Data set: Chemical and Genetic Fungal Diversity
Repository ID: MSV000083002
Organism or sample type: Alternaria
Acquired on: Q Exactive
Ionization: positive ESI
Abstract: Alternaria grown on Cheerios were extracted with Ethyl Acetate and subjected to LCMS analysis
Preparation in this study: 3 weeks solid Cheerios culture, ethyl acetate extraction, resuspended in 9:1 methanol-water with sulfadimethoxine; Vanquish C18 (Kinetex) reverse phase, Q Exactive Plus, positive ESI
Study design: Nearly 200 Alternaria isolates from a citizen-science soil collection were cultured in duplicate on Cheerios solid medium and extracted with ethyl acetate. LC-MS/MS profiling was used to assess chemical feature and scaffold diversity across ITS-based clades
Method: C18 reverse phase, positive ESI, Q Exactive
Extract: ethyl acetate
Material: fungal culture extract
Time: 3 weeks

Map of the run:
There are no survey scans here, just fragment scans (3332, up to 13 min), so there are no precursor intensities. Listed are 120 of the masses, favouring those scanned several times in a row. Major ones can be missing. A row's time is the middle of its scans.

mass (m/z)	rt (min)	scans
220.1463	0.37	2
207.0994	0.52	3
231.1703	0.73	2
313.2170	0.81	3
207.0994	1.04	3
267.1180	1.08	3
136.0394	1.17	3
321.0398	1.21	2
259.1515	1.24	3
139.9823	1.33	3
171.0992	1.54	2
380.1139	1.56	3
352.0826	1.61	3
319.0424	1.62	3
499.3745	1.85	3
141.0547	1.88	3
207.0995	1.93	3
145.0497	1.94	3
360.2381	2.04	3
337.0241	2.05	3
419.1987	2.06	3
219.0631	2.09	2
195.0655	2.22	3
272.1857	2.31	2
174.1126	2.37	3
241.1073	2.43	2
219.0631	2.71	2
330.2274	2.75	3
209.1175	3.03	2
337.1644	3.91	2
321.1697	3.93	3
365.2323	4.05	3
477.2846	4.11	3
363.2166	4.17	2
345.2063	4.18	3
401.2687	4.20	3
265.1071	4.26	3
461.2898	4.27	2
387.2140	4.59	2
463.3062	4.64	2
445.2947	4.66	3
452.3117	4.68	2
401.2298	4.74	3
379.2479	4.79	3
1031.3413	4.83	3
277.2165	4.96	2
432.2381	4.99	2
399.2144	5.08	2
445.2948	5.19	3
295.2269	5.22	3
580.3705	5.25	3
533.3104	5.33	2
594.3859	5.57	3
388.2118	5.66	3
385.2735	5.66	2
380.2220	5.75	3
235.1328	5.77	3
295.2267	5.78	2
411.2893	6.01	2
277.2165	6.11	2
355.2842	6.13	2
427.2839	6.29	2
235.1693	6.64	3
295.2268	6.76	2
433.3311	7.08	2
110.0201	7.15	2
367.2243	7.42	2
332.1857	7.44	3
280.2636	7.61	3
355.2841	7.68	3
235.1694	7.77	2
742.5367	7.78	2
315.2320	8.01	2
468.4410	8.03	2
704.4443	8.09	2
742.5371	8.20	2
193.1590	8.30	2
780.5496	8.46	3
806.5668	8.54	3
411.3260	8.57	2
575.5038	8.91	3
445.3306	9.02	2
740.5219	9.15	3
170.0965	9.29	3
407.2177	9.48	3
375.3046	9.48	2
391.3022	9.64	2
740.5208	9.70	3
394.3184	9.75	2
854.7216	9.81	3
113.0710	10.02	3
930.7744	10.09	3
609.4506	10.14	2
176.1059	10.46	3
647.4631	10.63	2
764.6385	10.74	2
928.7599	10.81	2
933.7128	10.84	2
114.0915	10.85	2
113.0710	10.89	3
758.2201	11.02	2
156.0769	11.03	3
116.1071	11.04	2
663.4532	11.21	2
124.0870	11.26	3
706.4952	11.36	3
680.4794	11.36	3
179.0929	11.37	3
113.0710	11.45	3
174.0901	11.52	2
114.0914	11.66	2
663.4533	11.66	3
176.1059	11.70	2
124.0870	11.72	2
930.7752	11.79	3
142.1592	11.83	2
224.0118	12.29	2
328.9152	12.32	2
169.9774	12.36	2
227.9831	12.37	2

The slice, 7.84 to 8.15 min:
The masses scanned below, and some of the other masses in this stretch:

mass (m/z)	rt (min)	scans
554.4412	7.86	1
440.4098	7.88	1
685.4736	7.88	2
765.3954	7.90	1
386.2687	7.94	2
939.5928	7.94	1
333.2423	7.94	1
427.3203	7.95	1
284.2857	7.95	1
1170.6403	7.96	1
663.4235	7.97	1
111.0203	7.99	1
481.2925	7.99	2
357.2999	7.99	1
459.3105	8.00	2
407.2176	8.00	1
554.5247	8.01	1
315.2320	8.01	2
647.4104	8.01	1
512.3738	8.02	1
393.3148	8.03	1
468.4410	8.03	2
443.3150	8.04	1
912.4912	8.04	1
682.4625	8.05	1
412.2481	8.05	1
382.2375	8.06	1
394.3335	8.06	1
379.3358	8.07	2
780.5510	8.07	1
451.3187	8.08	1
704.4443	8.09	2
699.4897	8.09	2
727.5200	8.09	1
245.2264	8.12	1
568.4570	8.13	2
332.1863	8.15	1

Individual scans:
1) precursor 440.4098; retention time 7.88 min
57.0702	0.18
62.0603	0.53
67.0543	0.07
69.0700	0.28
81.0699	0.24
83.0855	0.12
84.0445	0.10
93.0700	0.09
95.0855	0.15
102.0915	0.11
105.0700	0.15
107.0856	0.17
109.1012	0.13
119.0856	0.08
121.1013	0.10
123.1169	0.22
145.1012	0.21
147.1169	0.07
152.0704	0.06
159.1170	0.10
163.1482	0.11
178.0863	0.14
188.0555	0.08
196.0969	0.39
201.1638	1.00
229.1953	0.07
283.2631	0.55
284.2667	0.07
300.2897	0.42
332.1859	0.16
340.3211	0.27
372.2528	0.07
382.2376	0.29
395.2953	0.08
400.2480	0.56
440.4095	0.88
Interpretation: Ion formula probably C27H54NO3+. Confidence 0.56.
Candidates for C27H53NO3 [M+H]+, with the chance of each: CCCCCCCCCCCCCCCC(=O)OCCN1C(C)(C)CC(O)CC1(C)C (in silico) (0.14); none of these (0.86)
Peak assignments: 57.0702: C4H9+; 62.0603: C2H8NO+; 67.0543: C5H7+; 69.0700: C5H9+; 81.0699: C6H9+; 83.0855: C6H11+; 84.0445: C4H6NO+; 93.0700: C7H9+; 95.0855: C7H11+; 102.0915: C5H12NO+; 105.0700: C8H9+; 107.0856: C8H11+; 109.1012: C8H13+; 119.0856: C9H11+; 123.1169: C9H15+; 145.1012: C11H13+; 147.1169: C11H15+; 159.1170: C12H15+; 163.1482: C12H19+; 201.1638: C15H21+; 229.1953: C17H25+; 283.2631: C18H35O2+; 300.2897: C18H38NO2+; 340.3211: C21H42NO2+; 440.4095: precursor

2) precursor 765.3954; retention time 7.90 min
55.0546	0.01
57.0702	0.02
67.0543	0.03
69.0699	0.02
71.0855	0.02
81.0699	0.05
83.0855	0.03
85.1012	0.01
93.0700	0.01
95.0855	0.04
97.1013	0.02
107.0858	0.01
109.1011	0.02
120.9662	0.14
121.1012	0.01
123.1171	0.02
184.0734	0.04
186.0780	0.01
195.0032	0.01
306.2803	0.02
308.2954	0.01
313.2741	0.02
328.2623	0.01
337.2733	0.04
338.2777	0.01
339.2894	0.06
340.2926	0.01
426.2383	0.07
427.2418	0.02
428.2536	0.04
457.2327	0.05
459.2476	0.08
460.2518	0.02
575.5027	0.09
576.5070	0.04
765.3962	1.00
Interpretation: Fragments with one fitting formula: 123.1171 C9H15+, 109.1011 C8H13+, 107.0858 C8H11+, 97.1013 C7H13+, 95.0855 C7H11+, 93.0700 C7H9+, 85.1012 C6H13+, 83.0855 C6H11+, 81.0699 C6H9+, 71.0855 C5H11+, 69.0699 C5H9+, 67.0543 C5H7+, 57.0702 C4H9+, 55.0546 C4H7+.

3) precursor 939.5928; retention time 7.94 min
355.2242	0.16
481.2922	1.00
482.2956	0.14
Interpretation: Ion formula probably C56H84NaO10+. This ion alone may not settle the call. Confidence 0.57.
Peak assignments: 355.2242: C21H32NaO3+; 481.2922: C28H42NaO5+

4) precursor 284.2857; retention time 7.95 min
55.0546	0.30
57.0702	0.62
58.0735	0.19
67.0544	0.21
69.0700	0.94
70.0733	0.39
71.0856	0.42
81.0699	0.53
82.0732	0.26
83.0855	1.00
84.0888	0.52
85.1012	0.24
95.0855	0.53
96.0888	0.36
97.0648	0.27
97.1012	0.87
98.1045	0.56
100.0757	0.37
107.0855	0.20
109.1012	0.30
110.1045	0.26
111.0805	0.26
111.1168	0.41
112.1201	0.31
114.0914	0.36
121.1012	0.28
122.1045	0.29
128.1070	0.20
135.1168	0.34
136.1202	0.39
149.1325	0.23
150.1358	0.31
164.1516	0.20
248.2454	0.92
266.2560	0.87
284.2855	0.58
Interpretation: Fragments with one fitting formula: 83.0855 C6H11+, 81.0699 C6H9+, 71.0856 C5H11+, 69.0700 C5H9+, 67.0544 C5H7+, 57.0702 C4H9+, 55.0546 C4H7+.

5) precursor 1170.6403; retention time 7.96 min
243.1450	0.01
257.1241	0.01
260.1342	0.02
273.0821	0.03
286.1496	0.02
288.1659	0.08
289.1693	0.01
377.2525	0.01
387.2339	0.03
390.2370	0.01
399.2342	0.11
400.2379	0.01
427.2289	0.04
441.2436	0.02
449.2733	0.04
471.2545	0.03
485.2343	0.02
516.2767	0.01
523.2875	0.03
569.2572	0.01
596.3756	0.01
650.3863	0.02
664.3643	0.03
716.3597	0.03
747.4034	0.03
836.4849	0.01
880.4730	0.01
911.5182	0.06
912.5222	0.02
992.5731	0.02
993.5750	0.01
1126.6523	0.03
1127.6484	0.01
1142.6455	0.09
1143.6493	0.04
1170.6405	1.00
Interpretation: Precursor loses CO to 1142.6455, CO2 to 1126.6523.

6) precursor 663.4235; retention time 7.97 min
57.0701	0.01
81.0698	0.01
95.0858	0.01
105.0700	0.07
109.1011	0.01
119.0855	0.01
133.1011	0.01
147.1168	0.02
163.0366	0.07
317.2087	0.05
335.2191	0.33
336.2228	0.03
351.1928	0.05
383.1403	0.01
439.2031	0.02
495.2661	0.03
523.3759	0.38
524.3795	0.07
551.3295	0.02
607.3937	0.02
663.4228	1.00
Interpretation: Ion formula probably C39H60NaO7+. This ion alone may not settle the call. Confidence 0.70.
Peak assignments: 105.0700: C8H9+; 147.1168: C11H15+; 163.0366: C7H8NaO3+; 317.2087: C18H30NaO3+; 335.2191: C18H32NaO4+; 351.1928: C21H28NaO3+; 523.3759: C32H52NaO4+; 663.4228: precursor

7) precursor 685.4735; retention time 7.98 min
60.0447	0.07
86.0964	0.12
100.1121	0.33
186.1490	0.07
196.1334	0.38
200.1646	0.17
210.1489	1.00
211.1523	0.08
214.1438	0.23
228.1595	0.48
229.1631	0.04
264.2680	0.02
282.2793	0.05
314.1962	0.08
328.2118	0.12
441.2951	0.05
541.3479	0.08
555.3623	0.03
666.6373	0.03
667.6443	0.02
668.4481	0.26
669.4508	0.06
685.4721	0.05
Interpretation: Ion C35H65N4O9+, likely [M+NH4]+ of C35H61N3O9; structure open. Confidence 1.00.
Candidates for C35H61N3O9 [M+NH4]+, with the chance of each: Enniatin A1, CCC(C)C1C(=O)OC(C(C)C)C(=O)N(C)C(C(C)CC)C(=O)OC(C(C)C)C(=O)N(C)C(C(C)C)C(=O)OC(C(C)C)C(=O)N1C (0.10); CCC(C)C1C(=O)OC(C(C)C)C(=O)N(C)C(CC(C)C)C(=O)OC(C(C)C)C(=O)N(C)C(C(C)C)C(=O)OC(C(C)C)C(=O)N1C (0.03); none of these (0.87)
Peak assignments: 60.0447: C2H6NO+; 86.0964: C5H12N+; 100.1121: C6H14N+; 186.1490: C10H20NO2+; 196.1334: C11H18NO2+; 200.1646: C11H22NO2+; 210.1489: C12H20NO2+; 214.1438: C11H20NO3+; 228.1595: C12H22NO3+; 282.2793: C18H36NO+; 314.1962: C16H28NO5+; 328.2118: C17H30NO5+; 441.2951: C23H41N2O6+; 541.3479: C28H49N2O8+; 668.4481: C35H62N3O9+; 685.4721: precursor

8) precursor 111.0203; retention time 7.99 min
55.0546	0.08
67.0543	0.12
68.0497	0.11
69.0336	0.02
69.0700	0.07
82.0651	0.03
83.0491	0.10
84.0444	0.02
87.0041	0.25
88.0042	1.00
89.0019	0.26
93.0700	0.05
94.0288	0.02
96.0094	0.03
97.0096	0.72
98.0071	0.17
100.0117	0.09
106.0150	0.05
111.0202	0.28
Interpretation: Unassigned.

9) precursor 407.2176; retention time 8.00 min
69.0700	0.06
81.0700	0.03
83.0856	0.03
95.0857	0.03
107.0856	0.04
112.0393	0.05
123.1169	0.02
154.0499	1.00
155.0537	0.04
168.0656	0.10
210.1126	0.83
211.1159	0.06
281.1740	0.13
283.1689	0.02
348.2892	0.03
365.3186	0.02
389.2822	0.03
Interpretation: Tentative formulas, best first: C21H31N2O6+, score 0.61. Under C21H31N2O6+: assigned product ions: 281.1740 C16H25O4+, 210.1126 C11H16NO3+, 168.0656 C8H10NO3+, 154.0499 C7H8NO3+, 112.0393 C5H6NO2+, 69.0700 C5H9+.

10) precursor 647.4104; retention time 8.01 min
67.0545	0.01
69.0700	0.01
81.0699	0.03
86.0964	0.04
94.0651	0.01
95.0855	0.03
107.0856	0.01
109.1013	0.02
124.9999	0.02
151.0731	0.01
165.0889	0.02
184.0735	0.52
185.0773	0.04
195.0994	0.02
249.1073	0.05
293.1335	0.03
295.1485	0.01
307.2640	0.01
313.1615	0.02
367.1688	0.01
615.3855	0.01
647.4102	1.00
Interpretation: Fragments with one fitting formula: 95.0855 C7H11+, 86.0964 C5H12N+, 81.0699 C6H9+.

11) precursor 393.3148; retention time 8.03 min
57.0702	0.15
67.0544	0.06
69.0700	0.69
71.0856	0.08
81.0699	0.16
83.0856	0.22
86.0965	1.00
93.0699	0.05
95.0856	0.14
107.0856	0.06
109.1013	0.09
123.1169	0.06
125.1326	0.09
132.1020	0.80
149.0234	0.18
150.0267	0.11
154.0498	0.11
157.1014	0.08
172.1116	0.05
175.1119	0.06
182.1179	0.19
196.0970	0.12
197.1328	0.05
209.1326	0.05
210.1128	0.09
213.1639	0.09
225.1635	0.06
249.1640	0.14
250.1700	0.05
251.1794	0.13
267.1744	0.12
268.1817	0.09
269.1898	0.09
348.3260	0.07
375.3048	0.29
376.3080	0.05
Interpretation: Precursor loses H2O to 375.3048. Fragments with one fitting formula: 172.1116 C12H14N+, 157.1014 C12H13+, 154.0498 C7H8NO3+, 132.1020 C6H14NO2+, 125.1326 C9H17+, 123.1169 C9H15+, 109.1013 C8H13+, 107.0856 C8H11+, 95.0856 C7H11+, 93.0699 C7H9+, 86.0965 C5H12N+, 83.0856 C6H11+, 81.0699 C6H9+, 71.0856 C5H11+, 69.0700 C5H9+, 67.0544 C5H7+, 57.0702 C4H9+.

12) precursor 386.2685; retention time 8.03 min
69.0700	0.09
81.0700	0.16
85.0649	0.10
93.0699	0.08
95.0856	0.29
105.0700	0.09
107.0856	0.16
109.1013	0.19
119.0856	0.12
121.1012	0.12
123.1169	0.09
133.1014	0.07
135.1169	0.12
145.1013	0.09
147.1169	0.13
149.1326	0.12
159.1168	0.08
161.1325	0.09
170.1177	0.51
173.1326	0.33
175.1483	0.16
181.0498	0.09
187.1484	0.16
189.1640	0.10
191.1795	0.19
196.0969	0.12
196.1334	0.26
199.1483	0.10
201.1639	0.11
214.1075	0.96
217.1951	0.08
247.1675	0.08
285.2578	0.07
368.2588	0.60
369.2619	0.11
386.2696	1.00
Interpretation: Ion C24H36NO3+, likely [M+H]+ of C24H35NO3; structure open. Confidence 0.80.
Peak assignments: 69.0700: C5H9+; 81.0700: C6H9+; 85.0649: C5H9O+; 93.0699: C7H9+; 95.0856: C7H11+; 105.0700: C8H9+; 107.0856: C8H11+; 109.1013: C8H13+; 119.0856: C9H11+; 123.1169: C9H15+; 133.1014: C10H13+; 135.1169: C10H15+; 145.1013: C11H13+; 147.1169: C11H15+; 149.1326: C11H17+; 159.1168: C12H15+; 161.1325: C12H17+; 170.1177: C9H16NO2+; 173.1326: C13H17+; 175.1483: C13H19+; 187.1484: C14H19+; 189.1640: C14H21+; 191.1795: C14H23+; 196.0969: C10H14NO3+; 196.1334: C11H18NO2+; 199.1483: C15H19+; 201.1639: C15H21+; 217.1951: C16H25+; 285.2578: C21H33+; 368.2588: C24H34NO2+; 386.2696: precursor

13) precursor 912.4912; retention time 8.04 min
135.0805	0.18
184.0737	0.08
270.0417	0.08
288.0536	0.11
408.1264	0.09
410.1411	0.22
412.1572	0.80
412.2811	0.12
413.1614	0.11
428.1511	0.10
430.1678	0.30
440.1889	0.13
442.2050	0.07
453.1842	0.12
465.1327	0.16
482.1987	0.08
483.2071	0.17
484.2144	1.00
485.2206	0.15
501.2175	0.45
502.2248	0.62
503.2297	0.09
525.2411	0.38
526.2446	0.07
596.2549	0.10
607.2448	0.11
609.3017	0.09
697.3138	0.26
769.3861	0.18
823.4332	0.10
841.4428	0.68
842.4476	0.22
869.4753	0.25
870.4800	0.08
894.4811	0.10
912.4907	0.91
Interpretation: Fragments with one fitting formula: 135.0805 C9H11O+.

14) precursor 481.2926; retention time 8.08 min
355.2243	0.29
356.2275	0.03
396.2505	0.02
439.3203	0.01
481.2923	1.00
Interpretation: Ion C28H42NaO5+, likely [M+Na]+ of C28H42O5; structure open. Confidence 0.84.
Peak assignments: 355.2243: C21H32NaO3+; 481.2923: precursor

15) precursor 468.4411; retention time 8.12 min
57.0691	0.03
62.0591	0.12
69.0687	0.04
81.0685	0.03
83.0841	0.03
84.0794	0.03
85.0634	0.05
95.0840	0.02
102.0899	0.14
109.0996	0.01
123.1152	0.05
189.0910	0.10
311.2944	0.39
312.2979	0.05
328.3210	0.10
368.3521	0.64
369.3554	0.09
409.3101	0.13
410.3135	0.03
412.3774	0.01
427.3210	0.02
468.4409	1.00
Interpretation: Ion C29H58NO3+, likely [M+H]+ of C29H57NO3; structure open. A better scan would help confirm this. Confidence 0.88.
Candidates for C29H57NO3 [M+H]+, with the chance of each: CCCCCCCCCCCCCCCCCC(=O)OCCN1C(C)(C)CC(O)CC1(C)C (0.40); none of these (0.60)
Peak assignments: 57.0691: C4H9+; 62.0591: C2H8NO+; 311.2944: C20H39O2+; 328.3210: C20H42NO2+; 368.3521: C23H46NO2+; 468.4409: precursor

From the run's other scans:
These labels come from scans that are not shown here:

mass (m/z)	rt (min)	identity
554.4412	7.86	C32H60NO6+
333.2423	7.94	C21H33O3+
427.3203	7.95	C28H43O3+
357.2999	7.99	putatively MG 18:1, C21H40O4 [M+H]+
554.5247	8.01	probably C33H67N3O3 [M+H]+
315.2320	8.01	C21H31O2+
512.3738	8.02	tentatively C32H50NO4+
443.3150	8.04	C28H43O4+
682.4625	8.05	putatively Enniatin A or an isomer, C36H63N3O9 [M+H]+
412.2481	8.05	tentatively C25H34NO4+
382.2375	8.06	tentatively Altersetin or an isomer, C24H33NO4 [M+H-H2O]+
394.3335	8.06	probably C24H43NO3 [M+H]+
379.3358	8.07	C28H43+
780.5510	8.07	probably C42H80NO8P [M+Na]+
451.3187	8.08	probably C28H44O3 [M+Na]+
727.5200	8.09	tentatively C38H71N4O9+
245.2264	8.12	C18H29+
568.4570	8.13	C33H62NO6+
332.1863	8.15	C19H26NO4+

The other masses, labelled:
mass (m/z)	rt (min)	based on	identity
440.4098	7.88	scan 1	tentatively C27H54NO3+
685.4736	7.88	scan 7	probably C35H61N3O9 [M+NH4]+
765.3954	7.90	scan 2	unlabelled
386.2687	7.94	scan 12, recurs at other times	probably C24H35NO3 [M+H]+ (perhaps background, or a peak's tail)
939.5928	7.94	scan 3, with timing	probably [2M+Na]+ of the molecule that gives 481.2925 (C28H42O5)
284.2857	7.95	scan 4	unlabelled
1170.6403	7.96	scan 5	unlabelled
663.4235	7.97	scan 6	tentatively C39H60NaO7+
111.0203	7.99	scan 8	unlabelled
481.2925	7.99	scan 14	probably C28H42O5 [M+Na]+
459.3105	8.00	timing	probably [M+H]+ of the molecule that gives 481.2925 (C28H42O5)
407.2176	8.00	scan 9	unlabelled
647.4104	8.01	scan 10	unlabelled
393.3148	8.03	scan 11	unlabelled
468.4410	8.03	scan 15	probably C29H57NO3 [M+H]+
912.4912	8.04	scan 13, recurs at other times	unlabelled (perhaps background, or a peak's tail)
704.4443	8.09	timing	probably [M+Na]+ of the molecule that gives 682.4625 (putatively Enniatin A or an isomer)
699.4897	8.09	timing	probably [M+NH4]+ of the molecule that gives 682.4625 (putatively Enniatin A or an isomer)

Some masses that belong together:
- At 7.99 min, 3 masses probably come from one molecule, C28H42O5: 481.2925 [M+Na]+, 459.3105 [M+H]+ and 939.5928 [2M+Na]+.
- At 8.05 min, 3 masses probably come from one molecule, putatively Enniatin A or an isomer (C36H63N3O9): 682.4625 [M+H]+, 704.4443 [M+Na]+ and 699.4897 [M+NH4]+.